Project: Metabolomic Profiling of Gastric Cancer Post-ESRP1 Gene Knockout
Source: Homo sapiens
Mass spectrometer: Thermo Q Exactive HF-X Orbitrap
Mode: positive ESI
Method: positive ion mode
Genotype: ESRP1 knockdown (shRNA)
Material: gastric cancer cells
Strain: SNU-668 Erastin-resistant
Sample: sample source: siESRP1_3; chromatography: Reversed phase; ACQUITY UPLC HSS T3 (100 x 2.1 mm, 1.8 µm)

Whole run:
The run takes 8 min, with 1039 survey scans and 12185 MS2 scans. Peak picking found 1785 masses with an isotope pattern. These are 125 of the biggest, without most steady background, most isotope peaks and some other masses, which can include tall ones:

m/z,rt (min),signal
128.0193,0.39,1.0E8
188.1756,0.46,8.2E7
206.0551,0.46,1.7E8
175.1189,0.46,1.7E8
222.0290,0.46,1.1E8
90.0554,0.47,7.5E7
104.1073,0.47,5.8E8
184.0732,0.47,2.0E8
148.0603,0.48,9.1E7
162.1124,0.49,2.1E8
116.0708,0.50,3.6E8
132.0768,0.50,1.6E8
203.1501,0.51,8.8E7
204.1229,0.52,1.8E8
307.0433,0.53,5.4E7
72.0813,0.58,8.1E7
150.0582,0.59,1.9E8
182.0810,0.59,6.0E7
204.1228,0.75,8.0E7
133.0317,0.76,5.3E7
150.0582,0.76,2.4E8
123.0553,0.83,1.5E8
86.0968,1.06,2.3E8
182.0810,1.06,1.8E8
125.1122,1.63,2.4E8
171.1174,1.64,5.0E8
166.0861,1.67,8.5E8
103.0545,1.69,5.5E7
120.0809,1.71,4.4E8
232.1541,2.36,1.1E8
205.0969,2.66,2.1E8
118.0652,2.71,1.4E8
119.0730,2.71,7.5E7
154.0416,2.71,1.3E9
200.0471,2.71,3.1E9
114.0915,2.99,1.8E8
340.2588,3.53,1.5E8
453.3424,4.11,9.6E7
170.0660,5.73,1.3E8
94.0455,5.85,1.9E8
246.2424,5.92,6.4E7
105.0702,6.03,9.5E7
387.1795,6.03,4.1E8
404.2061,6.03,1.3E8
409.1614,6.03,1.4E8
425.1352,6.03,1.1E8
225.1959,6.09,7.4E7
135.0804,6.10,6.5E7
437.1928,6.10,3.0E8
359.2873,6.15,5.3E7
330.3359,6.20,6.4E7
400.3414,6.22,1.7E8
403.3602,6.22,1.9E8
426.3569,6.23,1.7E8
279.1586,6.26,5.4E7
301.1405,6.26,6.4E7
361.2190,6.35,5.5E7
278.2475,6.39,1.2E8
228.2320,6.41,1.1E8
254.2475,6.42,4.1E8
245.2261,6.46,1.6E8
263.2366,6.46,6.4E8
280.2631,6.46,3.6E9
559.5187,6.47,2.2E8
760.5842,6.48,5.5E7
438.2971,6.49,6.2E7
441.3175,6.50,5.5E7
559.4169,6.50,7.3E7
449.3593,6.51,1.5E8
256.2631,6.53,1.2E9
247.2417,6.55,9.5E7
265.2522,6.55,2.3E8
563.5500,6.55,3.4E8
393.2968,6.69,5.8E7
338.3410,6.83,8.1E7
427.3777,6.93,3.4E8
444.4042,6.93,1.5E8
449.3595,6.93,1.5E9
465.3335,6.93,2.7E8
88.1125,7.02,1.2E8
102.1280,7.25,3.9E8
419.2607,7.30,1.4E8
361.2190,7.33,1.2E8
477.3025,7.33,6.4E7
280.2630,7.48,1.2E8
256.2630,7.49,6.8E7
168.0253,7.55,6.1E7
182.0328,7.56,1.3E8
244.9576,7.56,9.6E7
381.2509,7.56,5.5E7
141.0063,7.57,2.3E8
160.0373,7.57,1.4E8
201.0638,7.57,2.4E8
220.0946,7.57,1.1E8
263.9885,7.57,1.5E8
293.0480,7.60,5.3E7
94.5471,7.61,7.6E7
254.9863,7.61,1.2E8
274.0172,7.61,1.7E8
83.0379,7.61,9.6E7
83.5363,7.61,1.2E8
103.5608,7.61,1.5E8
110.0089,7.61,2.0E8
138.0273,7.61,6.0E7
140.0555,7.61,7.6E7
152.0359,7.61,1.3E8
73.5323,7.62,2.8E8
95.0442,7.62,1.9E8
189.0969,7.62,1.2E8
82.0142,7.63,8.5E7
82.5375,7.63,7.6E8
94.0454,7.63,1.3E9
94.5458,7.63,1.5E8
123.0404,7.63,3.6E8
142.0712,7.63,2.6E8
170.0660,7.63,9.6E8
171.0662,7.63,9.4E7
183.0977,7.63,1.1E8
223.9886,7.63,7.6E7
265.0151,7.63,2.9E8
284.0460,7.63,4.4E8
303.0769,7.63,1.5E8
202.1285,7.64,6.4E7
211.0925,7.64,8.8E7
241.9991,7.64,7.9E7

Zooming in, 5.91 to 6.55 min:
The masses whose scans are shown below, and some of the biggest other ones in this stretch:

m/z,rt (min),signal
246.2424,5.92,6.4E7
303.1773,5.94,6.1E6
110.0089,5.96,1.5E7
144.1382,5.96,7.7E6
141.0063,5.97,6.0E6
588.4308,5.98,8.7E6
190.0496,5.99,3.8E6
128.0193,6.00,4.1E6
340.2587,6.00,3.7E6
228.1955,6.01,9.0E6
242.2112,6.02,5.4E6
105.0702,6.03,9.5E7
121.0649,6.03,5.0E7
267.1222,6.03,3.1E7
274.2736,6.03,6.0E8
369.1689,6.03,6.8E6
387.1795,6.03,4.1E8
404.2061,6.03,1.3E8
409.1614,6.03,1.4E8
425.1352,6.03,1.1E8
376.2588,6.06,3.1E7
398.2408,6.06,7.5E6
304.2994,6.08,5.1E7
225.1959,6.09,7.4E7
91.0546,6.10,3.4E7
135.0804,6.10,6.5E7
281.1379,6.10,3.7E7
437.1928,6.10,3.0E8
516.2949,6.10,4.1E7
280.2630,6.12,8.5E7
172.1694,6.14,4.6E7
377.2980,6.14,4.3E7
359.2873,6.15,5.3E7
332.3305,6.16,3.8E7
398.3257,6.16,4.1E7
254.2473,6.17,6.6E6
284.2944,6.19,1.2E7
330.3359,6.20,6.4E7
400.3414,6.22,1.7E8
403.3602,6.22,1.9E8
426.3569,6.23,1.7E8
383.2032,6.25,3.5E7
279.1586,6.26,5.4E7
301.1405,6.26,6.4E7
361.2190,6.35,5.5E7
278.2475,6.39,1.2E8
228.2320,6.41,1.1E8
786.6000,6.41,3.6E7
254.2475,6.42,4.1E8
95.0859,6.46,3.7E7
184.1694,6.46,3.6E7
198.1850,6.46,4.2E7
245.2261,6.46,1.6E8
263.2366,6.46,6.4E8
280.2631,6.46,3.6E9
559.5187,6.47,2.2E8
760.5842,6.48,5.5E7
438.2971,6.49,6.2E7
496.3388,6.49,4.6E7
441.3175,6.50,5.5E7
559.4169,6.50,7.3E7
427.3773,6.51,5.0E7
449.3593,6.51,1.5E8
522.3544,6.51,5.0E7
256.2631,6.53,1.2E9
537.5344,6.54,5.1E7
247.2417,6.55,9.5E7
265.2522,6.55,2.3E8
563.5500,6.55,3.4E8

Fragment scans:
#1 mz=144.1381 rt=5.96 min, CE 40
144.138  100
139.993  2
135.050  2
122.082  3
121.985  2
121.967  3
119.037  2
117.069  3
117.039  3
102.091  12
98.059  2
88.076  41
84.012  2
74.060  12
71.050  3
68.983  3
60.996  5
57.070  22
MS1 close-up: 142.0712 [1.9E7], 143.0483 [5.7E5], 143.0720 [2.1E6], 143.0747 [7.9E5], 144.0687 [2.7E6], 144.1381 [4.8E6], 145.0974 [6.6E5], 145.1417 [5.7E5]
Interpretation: Likely formula C8H17NO ([M+H]+, ion C8H18NO+).
Structure candidates for C8H17NO [M+H]+, most likely first: Octanamide, CCCCCCCC(N)=O (45%) | not listed (55%)
Peak assignments: 144.138 C8H18NO+ (precursor) | 102.091 C5H12NO+ (loss of C3H6) | 88.076 C4H10NO+ (loss of C4H8) | 74.060 C3H8NO+ (loss of C5H10) | 71.050 C4H7O+ (loss of C4H11N) | 57.070 C4H9+ (loss of C4H9NO)

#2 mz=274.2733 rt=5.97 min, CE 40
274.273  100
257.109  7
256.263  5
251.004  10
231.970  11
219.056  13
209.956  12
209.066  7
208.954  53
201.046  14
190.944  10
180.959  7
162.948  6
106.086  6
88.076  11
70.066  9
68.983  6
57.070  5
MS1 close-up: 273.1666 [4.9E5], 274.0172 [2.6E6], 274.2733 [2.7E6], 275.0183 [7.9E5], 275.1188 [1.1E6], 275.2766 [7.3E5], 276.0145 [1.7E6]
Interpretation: Ion formula probably C16H36NO2+. Some main peaks are unassigned, so the spectrum may be mixed. The spectrum may be mixed.

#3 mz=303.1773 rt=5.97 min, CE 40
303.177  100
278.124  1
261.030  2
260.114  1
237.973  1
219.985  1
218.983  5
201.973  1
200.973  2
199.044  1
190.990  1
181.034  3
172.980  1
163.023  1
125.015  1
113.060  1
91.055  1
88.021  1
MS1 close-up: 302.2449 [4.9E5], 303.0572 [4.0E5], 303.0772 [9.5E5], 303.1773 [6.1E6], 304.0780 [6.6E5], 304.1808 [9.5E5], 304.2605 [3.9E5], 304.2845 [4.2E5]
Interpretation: Ion formula probably C13H28NaO6+. This ion alone may not settle the call.

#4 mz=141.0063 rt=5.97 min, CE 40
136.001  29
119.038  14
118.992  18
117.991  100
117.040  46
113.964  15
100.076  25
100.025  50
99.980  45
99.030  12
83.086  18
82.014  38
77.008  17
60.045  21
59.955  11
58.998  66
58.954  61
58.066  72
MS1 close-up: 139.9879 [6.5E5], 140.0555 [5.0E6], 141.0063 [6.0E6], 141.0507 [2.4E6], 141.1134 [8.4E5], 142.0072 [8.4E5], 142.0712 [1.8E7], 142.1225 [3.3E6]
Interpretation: Likely magnesium adduct ion: MgC4H6N2Cl+.

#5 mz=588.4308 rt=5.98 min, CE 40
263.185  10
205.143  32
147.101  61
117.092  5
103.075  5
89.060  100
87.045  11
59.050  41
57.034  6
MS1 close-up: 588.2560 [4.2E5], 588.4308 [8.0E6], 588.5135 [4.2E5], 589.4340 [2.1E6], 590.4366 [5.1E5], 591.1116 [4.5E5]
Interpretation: Likely formula C28H58O11 ([M+NH4]+, ion C28H62NO11+). Likely class: Organooxygen compounds.
Structure candidates for C28H58O11 [M+NH4]+, most likely first: CC(CO)OCC(C)OCC(C)OCC(C)OCC(C)OCC(C)OCC(C)OCC(C)OCCOCCO (in silico) (19%) | CC(O)COC(C)COC(C)COC(C)COC(C)COC(C)COC(C)COC(C)COCCOCCO (in silico) (3%) | not listed (78%)
Peak assignments: 263.185 C13H27O5+ | 205.143 C10H21O4+ | 147.101 C7H15O3+ | 117.092 C6H13O2+ | 103.075 C5H11O2+ | 89.060 C4H9O2+ | 87.045 C4H7O2+ | 59.050 C3H7O+ | 57.034 C3H5O+

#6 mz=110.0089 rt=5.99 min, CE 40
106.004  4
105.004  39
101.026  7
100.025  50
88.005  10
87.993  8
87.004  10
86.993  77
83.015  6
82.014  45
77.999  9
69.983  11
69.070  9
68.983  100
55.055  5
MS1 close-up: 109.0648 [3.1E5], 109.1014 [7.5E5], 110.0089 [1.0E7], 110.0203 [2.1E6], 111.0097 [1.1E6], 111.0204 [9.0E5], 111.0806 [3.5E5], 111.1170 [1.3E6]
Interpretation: Likely magnesium adduct ion: MgC3H4NO2+.

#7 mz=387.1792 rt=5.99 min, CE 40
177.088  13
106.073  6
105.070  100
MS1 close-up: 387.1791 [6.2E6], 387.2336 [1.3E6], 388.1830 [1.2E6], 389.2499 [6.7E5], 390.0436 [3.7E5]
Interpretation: [M+H]+ of C22H26O6; best candidate, uncertain: Cc1ccc(C2OC3COC(c4ccc(C)cc4)OC3C(C(O)CO)O2)cc1.
Structure candidates for C22H26O6 [M+H]+, most likely first: Cc1ccc(C2OC3COC(c4ccc(C)cc4)OC3C(C(O)CO)O2)cc1 (59%) | not listed (41%)
Peak assignments: 105.070 C8H9+

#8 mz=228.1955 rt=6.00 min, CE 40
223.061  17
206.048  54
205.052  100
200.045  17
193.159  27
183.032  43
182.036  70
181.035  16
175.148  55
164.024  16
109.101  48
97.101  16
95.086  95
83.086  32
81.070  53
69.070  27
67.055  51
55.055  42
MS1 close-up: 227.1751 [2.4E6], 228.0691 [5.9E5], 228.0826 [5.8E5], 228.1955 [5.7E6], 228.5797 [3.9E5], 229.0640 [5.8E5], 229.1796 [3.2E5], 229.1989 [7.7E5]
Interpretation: The ion is C13H26NO2+. Likely class: Carboxylic acids and derivatives.
Peak assignments: 193.159 C13H21O+ (loss of H2O + NH3) | 175.148 C13H19+ (loss of 2 H2O + NH3) | 109.101 C8H13+ | 97.101 C7H13+ | 95.086 C7H11+ | 83.086 C6H11+ | 81.070 C6H9+ | 69.070 C5H9+ | 67.055 C5H7+ | 55.055 C4H7+

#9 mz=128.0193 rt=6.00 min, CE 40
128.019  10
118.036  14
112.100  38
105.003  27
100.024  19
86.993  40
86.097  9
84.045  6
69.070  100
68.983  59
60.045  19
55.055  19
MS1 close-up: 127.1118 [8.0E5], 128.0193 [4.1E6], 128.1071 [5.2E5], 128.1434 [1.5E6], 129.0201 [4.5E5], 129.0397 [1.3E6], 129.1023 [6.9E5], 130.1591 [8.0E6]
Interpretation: Likely magnesium adduct ion: MgC3H6NO3+.

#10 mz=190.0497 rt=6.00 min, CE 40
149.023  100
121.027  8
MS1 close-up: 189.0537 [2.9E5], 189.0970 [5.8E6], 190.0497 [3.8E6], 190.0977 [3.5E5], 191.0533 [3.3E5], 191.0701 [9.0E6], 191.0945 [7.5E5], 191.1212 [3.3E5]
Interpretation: The ion is C10H8NO3+.
Peak assignments: 149.023 C8H5O3+ (loss of C2H3N)

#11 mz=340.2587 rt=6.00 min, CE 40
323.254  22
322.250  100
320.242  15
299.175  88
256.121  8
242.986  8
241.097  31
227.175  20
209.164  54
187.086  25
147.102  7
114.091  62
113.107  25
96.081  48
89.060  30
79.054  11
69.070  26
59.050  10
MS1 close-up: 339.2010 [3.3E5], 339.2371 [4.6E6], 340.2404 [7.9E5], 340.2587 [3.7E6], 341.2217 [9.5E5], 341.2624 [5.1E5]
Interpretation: Losses from the precursor: H2O to 322.250. Fragments with one fitting formula: 114.091 C6H12NO+, 113.107 C6H13N2+, 96.081 C6H10N+, 89.060 C4H9O2+, 79.054 C6H7+, 69.070 C5H9+, 59.050 C3H7O+. Commonly read as 89.060 (polyethylene glycol unit), though other structures fit.

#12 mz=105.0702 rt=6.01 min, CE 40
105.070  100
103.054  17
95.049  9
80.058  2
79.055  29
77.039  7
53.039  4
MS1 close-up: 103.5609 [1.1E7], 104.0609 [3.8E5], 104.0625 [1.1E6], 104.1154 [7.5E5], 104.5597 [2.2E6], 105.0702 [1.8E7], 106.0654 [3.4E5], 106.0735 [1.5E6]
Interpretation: Appears at about the same time as scan 7, whose fragments include this mass, so it may be a piece formed before the scan. Going by this scan only: The ion is C8H9+.
Peak assignments: 105.070 C8H9+ (precursor) | 79.055 C6H7+ (loss of C2H2) | 77.039 C6H5+ (loss of C2H4) | 53.039 C4H5+ (loss of C4H4)

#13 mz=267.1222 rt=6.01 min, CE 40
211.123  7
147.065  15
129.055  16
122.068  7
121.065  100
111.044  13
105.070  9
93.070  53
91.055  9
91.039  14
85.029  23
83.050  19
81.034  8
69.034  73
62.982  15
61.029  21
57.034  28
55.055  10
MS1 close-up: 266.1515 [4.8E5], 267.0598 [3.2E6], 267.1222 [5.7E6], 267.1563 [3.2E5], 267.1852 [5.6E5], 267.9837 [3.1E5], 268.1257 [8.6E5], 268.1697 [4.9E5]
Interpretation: The ion is C14H19O5+.
Structure candidates for C14H20O6 [M+H-H2O]+, most likely first: Cc1ccc(C2OC(CO)C(O)C(C(O)CO)O2)cc1 (6%) | Cc1ccc(C2OCC(O)C(C(O)C(O)CO)O2)cc1 (6%) | not listed (88%)
Peak assignments: 147.065 C6H11O4+ | 129.055 C6H9O3+ | 121.065 C8H9O+ | 111.044 C6H7O2+ | 105.070 C8H9+ | 93.070 C7H9+ | 91.055 C7H7+ | 91.039 C3H7O3+ | 85.029 C4H5O2+ | 83.050 C5H7O+ | 81.034 C5H5O+ | 69.034 C4H5O+ | 61.029 C2H5O2+ | 57.034 C3H5O+ | 55.055 C4H7+

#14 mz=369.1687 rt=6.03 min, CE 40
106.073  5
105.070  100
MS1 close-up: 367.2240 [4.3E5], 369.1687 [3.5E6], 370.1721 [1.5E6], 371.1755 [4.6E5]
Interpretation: The ion is C22H25O5+.
Peak assignments: 105.070 C8H9+

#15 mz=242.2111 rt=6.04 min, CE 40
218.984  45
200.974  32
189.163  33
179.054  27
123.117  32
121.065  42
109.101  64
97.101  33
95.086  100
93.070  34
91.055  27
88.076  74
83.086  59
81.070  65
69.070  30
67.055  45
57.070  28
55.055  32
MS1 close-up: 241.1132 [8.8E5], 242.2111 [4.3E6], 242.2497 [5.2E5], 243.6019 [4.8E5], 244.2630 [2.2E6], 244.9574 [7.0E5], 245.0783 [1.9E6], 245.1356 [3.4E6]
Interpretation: The ion is C14H28NO2+.
Peak assignments: 189.163 C14H21+ (loss of 2 H2O + NH3) | 123.117 C9H15+ | 121.065 C8H9O+ | 109.101 C8H13+ | 97.101 C7H13+ | 95.086 C7H11+ | 93.070 C7H9+ | 91.055 C7H7+ | 88.076 C4H10NO+ | 83.086 C6H11+ | 81.070 C6H9+ | 69.070 C5H9+ | 67.055 C5H7+ | 57.070 C4H9+ | 55.055 C4H7+

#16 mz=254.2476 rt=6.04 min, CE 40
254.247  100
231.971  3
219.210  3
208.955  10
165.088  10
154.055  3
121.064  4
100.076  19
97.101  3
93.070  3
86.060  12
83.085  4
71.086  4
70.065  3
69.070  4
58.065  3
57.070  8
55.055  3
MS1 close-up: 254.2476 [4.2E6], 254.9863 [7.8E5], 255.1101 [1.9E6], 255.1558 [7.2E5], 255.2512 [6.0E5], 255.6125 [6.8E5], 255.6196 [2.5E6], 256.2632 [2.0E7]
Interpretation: The ion is C16H32NO+.
Peak assignments: 254.247 C16H32NO+ (precursor) | 100.076 C5H10NO+ | 97.101 C7H13+ | 93.070 C7H9+ | 86.060 C4H8NO+ | 83.085 C6H11+ | 71.086 C5H11+ | 70.065 C4H8N+ | 69.070 C5H9+ | 58.065 C3H8N+ | 57.070 C4H9+ | 55.055 C4H7+

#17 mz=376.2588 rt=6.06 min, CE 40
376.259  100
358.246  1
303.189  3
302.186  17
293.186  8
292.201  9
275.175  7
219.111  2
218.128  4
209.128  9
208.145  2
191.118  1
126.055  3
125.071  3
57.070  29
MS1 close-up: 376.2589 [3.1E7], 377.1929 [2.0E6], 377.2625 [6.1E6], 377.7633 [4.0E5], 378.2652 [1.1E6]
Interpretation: The ion is C21H34N3O3+. Likely class: Benzene and substituted derivatives.
Peak assignments: 376.259 C21H34N3O3+ (precursor) | 302.186 C17H24N3O2+ (loss of C4H10O) | 293.186 C16H25N2O3+ (loss of C5H9N) | 292.201 C16H26N3O2+ (loss of C5H8O) | 218.128 C12H16N3O+ | 209.128 C11H17N2O2+ | 208.145 C11H18N3O+ | 191.118 C11H15N2O+ | 126.055 C6H8NO2+ | 125.071 C6H9N2O+ | 57.070 C4H9+

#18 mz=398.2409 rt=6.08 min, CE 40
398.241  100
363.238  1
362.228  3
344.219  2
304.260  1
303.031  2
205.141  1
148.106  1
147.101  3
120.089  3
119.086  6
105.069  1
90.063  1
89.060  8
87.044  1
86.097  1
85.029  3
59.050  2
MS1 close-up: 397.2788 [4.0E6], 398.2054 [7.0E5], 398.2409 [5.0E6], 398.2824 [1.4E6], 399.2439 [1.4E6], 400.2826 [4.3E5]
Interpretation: [M+Na]+ of C21H33N3O3; best candidate, uncertain: CC(C)(C)C(=O)Nc1cc(NC(=O)C(C)(C)C)cc(NC(=O)C(C)(C)C)c1. Likely class: Benzene and substituted derivatives. This ion alone may not settle the call.
Peak assignments: 398.241 C21H33N3NaO3+ (precursor) | 147.101 C7H15O3+ | 119.086 C9H11+ | 105.069 C8H9+ | 87.044 C4H7O2+ | 86.097 C5H12N+ | 85.029 C4H5O2+ | 59.050 C3H7O+

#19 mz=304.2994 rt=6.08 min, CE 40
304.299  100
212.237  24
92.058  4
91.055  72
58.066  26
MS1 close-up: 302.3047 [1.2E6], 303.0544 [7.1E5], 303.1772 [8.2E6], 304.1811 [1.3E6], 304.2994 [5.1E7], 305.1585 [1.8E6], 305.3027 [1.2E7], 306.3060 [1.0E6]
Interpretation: [M]+ of C21H38N: Benzododecinium, CCCCCCCCCCCC[N+](C)(C)Cc1ccccc1, or an isomer much like it. Likely class: Benzene and substituted derivatives.
Structure candidates for C21H38N [M]+, most likely first: Benzododecinium, CCCCCCCCCCCC[N+](C)(C)Cc1ccccc1 (48%) | not listed (52%)
Peak assignments: 304.299 C21H38N+ (precursor) | 212.237 C14H30N+ (loss of C7H8) | 91.055 C7H7+ | 58.066 C3H8N+

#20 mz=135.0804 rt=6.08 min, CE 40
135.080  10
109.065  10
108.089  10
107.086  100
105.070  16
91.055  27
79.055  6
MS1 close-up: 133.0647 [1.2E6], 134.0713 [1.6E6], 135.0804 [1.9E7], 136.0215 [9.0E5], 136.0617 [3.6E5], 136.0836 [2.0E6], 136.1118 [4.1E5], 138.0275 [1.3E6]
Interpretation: The ion is C9H11O+. Likely class: Benzene and substituted derivatives. May be an in-source fragment.
Peak assignments: 135.080 C9H11O+ (precursor) | 109.065 C7H9O+ (loss of C2H2) | 107.086 C8H11+ (loss of CO) | 105.070 C8H9+ (loss of CH2O) | 91.055 C7H7+ (loss of C2H4O) | 79.055 C6H7+ (loss of C3H4O)

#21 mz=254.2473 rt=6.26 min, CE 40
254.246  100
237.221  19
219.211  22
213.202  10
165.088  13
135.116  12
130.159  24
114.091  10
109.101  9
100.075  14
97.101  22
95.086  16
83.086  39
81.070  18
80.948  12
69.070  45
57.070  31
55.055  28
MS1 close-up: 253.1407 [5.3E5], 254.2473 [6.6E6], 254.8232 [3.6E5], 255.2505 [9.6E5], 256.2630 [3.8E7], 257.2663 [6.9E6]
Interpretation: Losses from the precursor: NH3 to 237.221, H2O + NH3 to 219.211. Formula candidates: C16H32NO+ 0.92. If C16H32NO+: fragments: 237.221 C16H29O+, 219.211 C16H27+, 135.116 C10H15+, 130.159 C8H20N+, 114.091 C6H12NO+, 109.101 C8H13+, 100.075 C5H10NO+, 97.101 C7H13+, 95.086 C7H11+, 83.086 C6H11+, 81.070 C6H9+, 69.070 C5H9+, 57.070 C4H9+, 55.055 C4H7+.

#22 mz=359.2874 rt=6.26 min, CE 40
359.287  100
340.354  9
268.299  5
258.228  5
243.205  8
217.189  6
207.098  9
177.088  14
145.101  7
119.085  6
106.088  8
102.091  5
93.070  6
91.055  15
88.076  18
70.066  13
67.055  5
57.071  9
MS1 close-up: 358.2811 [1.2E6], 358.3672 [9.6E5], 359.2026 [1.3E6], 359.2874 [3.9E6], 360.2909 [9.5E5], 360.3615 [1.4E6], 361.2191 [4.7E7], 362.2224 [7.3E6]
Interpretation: Fragments with one fitting formula: 145.101 C11H13+, 119.085 C9H11+, 102.091 C5H12NO+, 93.070 C7H9+, 91.055 C7H7+, 88.076 C4H10NO+, 70.066 C4H8N+, 67.055 C5H7+. Commonly read as 91.055 (benzyl or tropylium), 70.066 (proline immonium), though other structures fit.

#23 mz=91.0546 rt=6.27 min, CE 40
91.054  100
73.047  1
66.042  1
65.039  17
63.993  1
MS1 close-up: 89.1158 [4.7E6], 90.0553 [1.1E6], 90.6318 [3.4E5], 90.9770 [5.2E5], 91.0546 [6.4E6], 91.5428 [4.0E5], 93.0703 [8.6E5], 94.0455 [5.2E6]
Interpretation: Appears at about the same time as scan 19, which has this ion among its fragments, so it may be a piece broken off in the ion source. Without that clue: Ion formula probably C7H7+.
Peak assignments: 91.054 C7H7+ (precursor) | 65.039 C5H5+ (loss of C2H2)

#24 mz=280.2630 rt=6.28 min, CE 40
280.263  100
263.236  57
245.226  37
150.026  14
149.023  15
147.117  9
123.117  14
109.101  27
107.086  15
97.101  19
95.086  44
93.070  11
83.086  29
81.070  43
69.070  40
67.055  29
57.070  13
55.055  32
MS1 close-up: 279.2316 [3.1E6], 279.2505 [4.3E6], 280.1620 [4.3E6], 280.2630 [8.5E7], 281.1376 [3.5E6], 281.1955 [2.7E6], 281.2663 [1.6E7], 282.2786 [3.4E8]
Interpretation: Tentatively the lipid FA 18:2 amide (C18H33NO, [M+H]+).
Peak assignments: 280.263 C18H34NO+ (precursor) | 263.236 C18H31O+ (loss of NH3) | 245.226 C18H29+ (loss of H2O + NH3) | 147.117 C11H15+ | 123.117 C9H15+ | 109.101 C8H13+ | 107.086 C8H11+ | 97.101 C7H13+ | 95.086 C7H11+ | 93.070 C7H9+ | 83.086 C6H11+ | 81.070 C6H9+ | 69.070 C5H9+ | 67.055 C5H7+ | 57.070 C4H9+ | 55.055 C4H7+

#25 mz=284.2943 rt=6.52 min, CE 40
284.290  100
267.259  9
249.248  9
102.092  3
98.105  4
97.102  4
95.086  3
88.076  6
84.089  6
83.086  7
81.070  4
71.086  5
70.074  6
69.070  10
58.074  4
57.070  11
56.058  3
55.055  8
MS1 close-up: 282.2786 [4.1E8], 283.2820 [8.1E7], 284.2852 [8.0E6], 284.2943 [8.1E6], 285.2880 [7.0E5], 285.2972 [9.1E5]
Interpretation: Fragments with one fitting formula: 97.102 C7H13+, 88.076 C4H10NO+, 83.086 C6H11+, 81.070 C6H9+, 71.086 C5H11+, 69.070 C5H9+, 57.070 C4H9+, 55.055 C4H7+.

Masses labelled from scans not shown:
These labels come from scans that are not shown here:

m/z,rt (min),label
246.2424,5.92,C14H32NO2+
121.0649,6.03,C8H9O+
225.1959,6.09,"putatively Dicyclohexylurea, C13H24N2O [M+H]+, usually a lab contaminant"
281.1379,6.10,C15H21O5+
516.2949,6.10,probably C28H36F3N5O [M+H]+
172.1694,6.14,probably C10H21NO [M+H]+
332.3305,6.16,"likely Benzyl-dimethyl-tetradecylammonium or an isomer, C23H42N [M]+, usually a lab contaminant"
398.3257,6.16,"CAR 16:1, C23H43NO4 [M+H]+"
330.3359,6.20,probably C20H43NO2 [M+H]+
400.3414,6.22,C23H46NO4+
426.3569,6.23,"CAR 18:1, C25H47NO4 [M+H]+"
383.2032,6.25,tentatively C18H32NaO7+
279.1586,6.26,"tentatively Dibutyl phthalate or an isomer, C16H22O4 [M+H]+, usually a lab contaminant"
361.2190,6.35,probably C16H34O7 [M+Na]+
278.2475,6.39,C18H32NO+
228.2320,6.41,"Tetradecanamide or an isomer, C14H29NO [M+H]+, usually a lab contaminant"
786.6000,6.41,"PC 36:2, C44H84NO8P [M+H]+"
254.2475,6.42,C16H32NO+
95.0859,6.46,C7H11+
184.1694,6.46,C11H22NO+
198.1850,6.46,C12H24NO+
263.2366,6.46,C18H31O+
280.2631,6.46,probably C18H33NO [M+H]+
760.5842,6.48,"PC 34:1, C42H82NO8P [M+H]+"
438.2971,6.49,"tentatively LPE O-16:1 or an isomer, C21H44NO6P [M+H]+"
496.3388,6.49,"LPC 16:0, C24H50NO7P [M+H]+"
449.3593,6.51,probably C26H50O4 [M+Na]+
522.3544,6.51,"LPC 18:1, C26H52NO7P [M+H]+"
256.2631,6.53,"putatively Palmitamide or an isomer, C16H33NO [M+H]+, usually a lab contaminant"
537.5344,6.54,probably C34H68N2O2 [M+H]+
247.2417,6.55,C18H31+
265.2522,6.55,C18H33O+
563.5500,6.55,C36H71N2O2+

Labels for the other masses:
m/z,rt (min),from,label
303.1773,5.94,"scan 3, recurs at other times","tentatively C13H28NaO6+ (perhaps background, or a peak's tail)"
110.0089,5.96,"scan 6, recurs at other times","probably a magnesium adduct ion (perhaps background, or a peak's tail)"
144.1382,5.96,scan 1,probably C8H17NO [M+H]+
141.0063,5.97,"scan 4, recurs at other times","probably a magnesium adduct ion (perhaps background, or a peak's tail)"
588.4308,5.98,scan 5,probably C28H58O11 [M+NH4]+
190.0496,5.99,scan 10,C10H8NO3+
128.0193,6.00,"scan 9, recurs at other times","probably a magnesium adduct ion (perhaps background, or a peak's tail)"
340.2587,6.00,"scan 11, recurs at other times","no label (perhaps background, or a peak's tail)"
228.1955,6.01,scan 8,C13H26NO2+
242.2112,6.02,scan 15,C14H28NO2+
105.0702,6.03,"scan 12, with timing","C8H9+, probably an in-source fragment of the molecule that gives 387.1795 (C22H26O6)"
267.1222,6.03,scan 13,C14H19O5+
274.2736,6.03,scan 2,tentatively C16H36NO2+ (the spectrum may be mixed)
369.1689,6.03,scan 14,C22H25O5+
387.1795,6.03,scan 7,"tentatively Cc1ccc(C2OC3COC(c4ccc(C)cc4)OC3C(C(O)CO)O2)cc1, C22H26O6 [M+H]+"
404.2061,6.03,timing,probably [M+NH4]+ of the molecule that gives 387.1795 (C22H26O6)
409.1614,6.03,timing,probably [M+Na]+ of the molecule that gives 387.1795 (C22H26O6)
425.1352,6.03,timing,probably [M+K]+ of the molecule that gives 387.1795 (C22H26O6)
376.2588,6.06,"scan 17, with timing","probably [M+H]+ of the molecule that gives 398.2408 (C21H33N3O3), usually a lab contaminant"
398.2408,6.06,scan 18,"tentatively CC(C)(C)C(=O)Nc1cc(NC(=O)C(C)(C)C)cc(NC(=O)C(C)(C)C)c1, C21H33N3O3 [M+Na]+, usually a lab contaminant"
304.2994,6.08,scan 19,"Benzododecinium or an isomer, C21H38N [M]+, usually a lab contaminant"
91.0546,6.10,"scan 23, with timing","C7H7+, probably an in-source fragment of the molecule that gives 304.2994 (Benzododecinium or an isomer), usually a lab contaminant"
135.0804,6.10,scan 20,C9H11O+
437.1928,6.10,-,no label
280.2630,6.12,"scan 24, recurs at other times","tentatively FA 18:2 amide, C18H33NO [M+H]+ (perhaps background, or a peak's tail)"
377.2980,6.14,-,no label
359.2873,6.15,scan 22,no label
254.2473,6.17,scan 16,C16H32NO+
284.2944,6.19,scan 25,no label
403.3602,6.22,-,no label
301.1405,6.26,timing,"probably [M+Na]+ of the molecule that gives 279.1586 (tentatively Dibutyl phthalate or an isomer), usually a lab contaminant"
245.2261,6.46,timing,probably [M+H-H2O]+ of the molecule that gives 263.2366 (C18H30O)
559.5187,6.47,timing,probably [2M+H]+ of the molecule that gives 280.2631 (C18H33NO)
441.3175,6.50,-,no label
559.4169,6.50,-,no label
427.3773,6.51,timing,probably [M+H]+ of the molecule that gives 449.3593 (C26H50O4)

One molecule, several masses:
- At 6.03 min, 5 masses probably come from one molecule, tentatively Cc1ccc(C2OC3COC(c4ccc(C)cc4)OC3C(C(O)CO)O2)cc1 (C22H26O6): 387.1795 [M+H]+, 409.1614 [M+Na]+, 404.2061 [M+NH4]+, 425.1352 [M+K]+ and 105.0702 fragment.
- At 6.06 min, 2 masses probably come from one molecule, tentatively CC(C)(C)C(=O)Nc1cc(NC(=O)C(C)(C)C)cc(NC(=O)C(C)(C)C)c1 (C21H33N3O3), usually a lab contaminant: 398.2408 [M+Na]+ and 376.2588 [M+H]+.
- At 6.08 min, 2 masses probably come from one molecule, Benzododecinium or an isomer (C21H38N), usually a lab contaminant: 304.2994 [M]+ and 91.0546 fragment.
- At 6.26 min, 2 masses probably come from one molecule, tentatively Dibutyl phthalate or an isomer (C16H22O4), usually a lab contaminant: 279.1586 [M+H]+ and 301.1405 [M+Na]+.
- At 6.46 min, 2 masses probably come from one molecule, C18H33NO: 280.2631 [M+H]+ and 559.5187 [2M+H]+.
- At 6.46 min, 2 masses probably come from one molecule, C18H30O: 263.2366 [M+H]+ and 245.2261 [M+H-H2O]+.
- At 6.51 min, 2 masses probably come from one molecule, C26H50O4: 449.3593 [M+Na]+ and 427.3773 [M+H]+.